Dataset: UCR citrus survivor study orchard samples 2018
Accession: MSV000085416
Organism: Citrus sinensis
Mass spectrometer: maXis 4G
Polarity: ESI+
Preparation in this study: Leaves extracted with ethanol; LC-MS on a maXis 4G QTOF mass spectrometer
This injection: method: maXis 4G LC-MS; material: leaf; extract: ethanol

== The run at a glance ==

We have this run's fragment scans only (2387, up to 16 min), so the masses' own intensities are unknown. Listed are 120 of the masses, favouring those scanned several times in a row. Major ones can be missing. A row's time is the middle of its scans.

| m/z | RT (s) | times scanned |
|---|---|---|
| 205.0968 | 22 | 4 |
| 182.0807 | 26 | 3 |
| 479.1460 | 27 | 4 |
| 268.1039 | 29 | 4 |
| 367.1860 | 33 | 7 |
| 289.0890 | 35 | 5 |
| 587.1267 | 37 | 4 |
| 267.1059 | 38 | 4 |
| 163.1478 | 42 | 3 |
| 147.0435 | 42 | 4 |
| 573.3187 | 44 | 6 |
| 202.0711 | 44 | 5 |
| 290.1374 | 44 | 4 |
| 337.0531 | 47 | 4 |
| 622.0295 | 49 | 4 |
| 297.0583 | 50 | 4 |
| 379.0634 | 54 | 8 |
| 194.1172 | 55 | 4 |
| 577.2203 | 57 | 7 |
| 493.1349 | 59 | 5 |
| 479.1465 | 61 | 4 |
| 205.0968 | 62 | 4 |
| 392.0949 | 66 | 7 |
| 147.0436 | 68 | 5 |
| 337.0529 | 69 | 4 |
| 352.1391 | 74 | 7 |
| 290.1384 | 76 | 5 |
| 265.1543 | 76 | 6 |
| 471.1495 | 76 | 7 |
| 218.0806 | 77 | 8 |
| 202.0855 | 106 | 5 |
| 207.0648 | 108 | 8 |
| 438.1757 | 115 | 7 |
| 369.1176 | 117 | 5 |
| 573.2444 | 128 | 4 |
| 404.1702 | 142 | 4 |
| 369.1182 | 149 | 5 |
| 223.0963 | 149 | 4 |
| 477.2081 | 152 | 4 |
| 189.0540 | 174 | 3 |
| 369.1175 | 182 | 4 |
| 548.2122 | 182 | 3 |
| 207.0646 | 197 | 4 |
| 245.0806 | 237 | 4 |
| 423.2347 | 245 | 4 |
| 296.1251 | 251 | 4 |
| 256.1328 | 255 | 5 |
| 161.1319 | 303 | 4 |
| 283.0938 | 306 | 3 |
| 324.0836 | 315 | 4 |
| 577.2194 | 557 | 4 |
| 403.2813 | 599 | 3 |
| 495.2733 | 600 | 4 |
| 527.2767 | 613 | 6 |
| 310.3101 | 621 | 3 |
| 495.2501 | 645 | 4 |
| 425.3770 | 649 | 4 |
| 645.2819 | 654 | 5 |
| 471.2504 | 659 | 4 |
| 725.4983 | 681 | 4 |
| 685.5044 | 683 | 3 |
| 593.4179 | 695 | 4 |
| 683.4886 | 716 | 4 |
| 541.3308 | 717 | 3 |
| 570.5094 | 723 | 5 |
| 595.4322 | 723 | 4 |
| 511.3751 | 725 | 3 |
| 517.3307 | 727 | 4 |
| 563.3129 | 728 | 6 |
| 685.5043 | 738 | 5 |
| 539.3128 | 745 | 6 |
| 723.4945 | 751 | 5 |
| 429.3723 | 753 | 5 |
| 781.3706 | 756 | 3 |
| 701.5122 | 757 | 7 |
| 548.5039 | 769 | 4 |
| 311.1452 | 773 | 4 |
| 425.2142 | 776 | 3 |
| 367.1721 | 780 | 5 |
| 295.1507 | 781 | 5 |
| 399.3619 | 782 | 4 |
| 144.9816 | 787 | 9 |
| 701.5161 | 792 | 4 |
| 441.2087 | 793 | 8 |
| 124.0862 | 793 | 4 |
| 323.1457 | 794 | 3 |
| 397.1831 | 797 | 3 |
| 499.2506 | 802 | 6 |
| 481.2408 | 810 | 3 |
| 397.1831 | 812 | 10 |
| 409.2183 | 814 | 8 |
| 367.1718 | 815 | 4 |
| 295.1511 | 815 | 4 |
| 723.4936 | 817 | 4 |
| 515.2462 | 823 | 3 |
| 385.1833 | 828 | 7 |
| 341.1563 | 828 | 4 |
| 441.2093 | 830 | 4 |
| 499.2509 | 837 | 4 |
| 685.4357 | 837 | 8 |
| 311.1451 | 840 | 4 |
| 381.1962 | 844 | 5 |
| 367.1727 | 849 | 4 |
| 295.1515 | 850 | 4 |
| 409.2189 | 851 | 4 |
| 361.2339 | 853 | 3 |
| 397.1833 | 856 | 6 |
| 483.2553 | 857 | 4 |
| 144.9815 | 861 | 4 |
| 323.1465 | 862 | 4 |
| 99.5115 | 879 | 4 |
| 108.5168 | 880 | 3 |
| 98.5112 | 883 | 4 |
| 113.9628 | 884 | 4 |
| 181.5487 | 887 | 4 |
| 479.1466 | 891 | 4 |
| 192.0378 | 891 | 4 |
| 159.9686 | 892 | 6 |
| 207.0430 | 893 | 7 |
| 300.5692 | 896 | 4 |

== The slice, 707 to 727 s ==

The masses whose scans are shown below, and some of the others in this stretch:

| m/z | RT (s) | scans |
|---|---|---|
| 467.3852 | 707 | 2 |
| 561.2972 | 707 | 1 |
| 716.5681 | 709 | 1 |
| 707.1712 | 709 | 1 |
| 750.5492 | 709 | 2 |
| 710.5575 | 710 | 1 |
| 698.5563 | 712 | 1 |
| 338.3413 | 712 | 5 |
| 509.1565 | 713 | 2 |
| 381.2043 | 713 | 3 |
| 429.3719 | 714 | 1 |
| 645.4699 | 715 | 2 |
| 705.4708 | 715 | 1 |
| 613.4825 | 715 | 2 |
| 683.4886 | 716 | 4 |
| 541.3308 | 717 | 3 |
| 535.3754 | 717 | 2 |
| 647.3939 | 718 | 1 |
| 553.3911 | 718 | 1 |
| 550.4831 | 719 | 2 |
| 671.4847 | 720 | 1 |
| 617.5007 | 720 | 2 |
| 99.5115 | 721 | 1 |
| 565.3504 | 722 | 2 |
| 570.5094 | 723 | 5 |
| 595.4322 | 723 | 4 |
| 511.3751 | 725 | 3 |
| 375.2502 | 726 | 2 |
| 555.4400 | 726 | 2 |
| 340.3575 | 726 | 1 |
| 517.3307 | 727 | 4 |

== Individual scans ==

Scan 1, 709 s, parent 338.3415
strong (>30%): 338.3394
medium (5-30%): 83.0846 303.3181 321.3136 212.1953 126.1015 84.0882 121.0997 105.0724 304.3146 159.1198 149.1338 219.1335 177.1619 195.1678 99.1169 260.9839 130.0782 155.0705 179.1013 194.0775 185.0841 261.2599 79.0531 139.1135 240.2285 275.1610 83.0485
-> Ion formula probably C22H44NO+.

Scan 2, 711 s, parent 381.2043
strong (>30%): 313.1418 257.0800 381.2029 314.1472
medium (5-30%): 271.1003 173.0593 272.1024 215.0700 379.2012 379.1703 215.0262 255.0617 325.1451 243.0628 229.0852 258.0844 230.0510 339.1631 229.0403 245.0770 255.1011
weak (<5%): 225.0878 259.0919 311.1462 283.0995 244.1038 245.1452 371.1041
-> Ion formula probably C22H30NaO4+. A better scan would help confirm this.

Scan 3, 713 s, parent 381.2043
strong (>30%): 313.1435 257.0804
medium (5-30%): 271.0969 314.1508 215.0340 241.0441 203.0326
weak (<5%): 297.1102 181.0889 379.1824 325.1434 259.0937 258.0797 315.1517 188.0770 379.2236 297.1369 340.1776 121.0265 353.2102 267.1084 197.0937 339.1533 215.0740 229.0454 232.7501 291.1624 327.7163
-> Ion formula probably C22H30NaO4+. A better scan would help confirm this.

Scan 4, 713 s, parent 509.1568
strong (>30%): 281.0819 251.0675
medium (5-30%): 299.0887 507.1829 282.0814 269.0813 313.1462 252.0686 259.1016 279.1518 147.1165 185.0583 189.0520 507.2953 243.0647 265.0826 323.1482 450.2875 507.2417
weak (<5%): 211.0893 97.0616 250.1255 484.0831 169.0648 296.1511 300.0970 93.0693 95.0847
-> Reads as metal adduct ion.

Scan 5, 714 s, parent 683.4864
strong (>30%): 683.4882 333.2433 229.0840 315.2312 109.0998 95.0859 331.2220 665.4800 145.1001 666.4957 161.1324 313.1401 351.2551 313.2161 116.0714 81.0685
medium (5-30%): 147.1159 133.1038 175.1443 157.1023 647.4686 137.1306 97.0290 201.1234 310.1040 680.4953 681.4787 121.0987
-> Ion formula probably C42H67O7+.

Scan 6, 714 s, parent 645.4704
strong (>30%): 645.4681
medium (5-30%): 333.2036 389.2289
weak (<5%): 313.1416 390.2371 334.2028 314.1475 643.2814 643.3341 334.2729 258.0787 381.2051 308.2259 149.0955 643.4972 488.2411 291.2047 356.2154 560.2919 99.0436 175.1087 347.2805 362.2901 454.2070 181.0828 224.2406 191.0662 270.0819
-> Ion formula probably C37H66NaO7+. A better scan would help confirm this.

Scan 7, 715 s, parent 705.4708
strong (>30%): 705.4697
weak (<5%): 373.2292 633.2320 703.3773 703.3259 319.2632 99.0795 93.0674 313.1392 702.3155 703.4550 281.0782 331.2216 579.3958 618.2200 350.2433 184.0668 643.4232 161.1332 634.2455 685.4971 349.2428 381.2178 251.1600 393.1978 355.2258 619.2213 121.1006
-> Low-mass fragments fit 121.1006 C9H13+, 99.0795 C6H11O+.

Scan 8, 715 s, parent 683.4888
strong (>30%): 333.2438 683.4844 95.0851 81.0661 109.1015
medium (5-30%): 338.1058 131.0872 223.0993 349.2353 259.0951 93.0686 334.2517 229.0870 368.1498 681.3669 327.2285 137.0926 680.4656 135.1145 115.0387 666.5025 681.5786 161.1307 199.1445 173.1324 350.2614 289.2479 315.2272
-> Low-mass fragments fit 115.0387 C5H7O3+, 95.0851 C7H11+.

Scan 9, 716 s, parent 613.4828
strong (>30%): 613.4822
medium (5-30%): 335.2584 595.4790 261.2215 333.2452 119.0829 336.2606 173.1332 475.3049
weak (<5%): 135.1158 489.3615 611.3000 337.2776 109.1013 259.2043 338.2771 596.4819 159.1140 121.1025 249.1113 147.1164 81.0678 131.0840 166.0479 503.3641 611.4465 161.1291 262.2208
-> Ion formula probably C39H65O5+.

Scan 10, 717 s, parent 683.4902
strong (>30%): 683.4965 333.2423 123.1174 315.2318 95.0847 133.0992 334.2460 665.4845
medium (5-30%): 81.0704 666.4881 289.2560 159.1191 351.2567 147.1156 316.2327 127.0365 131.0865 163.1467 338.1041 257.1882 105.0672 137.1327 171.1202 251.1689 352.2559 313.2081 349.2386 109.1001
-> Low-mass fragments fit 163.1467 C12H19+, 147.1156 C11H15+, 109.1001 C8H13+, 95.0847 C7H11+.

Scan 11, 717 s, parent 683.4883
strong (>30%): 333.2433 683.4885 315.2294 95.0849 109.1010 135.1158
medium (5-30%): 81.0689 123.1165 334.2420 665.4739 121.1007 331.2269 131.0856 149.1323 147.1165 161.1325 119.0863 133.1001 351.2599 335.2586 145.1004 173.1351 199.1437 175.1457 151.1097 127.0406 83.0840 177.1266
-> Low-mass fragments fit 147.1165 C11H15+, 145.1004 C11H13+, 135.1158 C10H15+, 133.1001 C10H13+, 123.1165 C9H15+, 121.1007 C9H13+, 109.1010 C8H13+, 95.0849 C7H11+, 81.0689 C6H9+.

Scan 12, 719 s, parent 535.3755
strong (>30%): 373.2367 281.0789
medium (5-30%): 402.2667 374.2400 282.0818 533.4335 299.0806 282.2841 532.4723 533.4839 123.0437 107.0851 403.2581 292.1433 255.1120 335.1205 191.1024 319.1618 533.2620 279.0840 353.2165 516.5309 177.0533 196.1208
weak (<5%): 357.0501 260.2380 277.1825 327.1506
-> Low-mass fragments fit 123.0437 C7H7O2+, 107.0851 C8H11+.

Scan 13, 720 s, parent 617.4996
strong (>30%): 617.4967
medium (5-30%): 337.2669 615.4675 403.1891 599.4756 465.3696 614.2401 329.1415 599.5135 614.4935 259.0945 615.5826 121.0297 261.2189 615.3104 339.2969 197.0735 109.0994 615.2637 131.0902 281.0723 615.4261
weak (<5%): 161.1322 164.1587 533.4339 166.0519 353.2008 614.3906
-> Low-mass fragments fit 161.1322 C12H17+.

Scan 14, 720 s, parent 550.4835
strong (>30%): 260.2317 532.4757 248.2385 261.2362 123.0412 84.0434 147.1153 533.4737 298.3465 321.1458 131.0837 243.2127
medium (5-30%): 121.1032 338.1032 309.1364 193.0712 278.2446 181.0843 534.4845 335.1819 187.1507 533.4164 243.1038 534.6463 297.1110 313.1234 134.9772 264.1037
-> Ion formula probably C34H64NO4+. A better scan would help confirm this.

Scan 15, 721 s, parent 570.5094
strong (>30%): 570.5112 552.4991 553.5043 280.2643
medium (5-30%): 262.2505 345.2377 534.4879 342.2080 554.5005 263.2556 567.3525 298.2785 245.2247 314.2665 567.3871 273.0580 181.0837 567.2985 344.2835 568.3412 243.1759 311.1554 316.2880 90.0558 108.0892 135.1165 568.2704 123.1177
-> Precursor loses 2 H2O to 534.4879. Low-mass fragments fit 135.1165 C10H15+.

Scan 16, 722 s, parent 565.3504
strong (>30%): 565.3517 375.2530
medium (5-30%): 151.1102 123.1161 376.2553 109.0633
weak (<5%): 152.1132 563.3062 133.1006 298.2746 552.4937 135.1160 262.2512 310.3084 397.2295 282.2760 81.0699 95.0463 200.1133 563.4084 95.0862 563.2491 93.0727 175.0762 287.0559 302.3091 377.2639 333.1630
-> Low-mass fragments fit 135.1160 C10H15+, 133.1006 C10H13+, 123.1161 C9H15+.

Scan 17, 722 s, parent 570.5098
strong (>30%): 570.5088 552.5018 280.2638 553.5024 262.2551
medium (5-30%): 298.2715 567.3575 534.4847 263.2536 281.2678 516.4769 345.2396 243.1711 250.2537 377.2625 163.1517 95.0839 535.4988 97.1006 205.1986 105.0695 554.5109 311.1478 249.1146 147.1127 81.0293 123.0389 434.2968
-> The ion is C34H68NO5+. A better scan would help confirm this.

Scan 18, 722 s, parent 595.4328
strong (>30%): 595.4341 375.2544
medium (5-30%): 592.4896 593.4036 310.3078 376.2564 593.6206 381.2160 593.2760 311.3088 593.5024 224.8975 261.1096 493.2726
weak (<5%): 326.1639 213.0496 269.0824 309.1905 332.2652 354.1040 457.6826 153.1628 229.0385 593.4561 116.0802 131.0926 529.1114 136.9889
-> Low-mass fragments fit 153.1628 C11H21+.

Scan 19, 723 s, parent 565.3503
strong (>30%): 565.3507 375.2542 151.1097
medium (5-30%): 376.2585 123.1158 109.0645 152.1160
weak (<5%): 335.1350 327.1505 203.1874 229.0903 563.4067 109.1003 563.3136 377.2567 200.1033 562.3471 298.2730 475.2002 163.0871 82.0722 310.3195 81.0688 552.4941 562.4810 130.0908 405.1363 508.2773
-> Low-mass fragments fit 123.1158 C9H15+, 109.1003 C8H13+, 109.0645 C7H9O+.

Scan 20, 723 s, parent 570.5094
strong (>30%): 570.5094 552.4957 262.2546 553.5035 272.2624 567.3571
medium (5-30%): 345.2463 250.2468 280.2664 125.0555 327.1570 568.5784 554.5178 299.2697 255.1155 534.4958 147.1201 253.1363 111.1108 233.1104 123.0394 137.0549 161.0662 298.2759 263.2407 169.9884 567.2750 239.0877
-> The ion is C34H68NO5+. A better scan would help confirm this. Some main peaks are unassigned, so the spectrum may be mixed.

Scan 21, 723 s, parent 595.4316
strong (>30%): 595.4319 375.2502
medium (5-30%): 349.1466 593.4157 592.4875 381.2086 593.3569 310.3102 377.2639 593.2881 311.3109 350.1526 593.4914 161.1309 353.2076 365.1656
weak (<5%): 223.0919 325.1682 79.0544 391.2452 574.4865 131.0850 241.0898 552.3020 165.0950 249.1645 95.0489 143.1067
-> Low-mass fragments fit 131.0850 C10H11+, 95.0489 C6H7O+.

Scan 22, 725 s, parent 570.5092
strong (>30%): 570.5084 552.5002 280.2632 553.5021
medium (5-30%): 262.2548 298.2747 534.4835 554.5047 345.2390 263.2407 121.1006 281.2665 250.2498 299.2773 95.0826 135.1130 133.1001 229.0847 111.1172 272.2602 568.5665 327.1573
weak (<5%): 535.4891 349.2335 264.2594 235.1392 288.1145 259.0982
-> The ion is C34H68NO5+. A better scan would help confirm this.

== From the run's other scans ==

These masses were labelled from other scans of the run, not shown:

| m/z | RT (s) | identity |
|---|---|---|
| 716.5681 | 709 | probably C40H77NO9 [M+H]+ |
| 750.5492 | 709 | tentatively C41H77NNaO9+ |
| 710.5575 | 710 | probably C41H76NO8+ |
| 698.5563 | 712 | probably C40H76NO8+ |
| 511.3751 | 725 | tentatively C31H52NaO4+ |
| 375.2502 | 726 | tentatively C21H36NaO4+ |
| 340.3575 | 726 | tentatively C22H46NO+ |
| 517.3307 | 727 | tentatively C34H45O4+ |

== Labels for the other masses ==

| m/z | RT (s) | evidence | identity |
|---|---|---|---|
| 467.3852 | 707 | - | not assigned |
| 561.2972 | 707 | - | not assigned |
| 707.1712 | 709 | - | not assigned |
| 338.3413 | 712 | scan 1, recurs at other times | tentatively C22H44NO+ (perhaps background, or a peak's tail) |
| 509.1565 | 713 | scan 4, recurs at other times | probably a metal adduct ion (perhaps background, or a peak's tail) |
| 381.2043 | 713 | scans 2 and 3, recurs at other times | tentatively C22H30NaO4+ (perhaps background, or a peak's tail) |
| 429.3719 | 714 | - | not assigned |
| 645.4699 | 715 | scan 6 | tentatively C37H66NaO7+ |
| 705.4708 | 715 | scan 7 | not assigned |
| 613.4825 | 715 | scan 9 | tentatively C39H65O5+ |
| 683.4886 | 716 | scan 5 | tentatively C42H67O7+ |
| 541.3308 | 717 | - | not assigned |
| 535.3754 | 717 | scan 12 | not assigned |
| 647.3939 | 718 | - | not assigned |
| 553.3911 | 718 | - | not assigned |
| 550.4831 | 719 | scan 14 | tentatively C34H64NO4+ |
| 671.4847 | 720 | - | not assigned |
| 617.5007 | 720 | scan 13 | not assigned |
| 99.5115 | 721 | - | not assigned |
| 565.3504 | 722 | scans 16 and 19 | not assigned |
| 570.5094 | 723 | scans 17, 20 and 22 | probably C34H68NO5+ |
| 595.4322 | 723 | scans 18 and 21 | not assigned |
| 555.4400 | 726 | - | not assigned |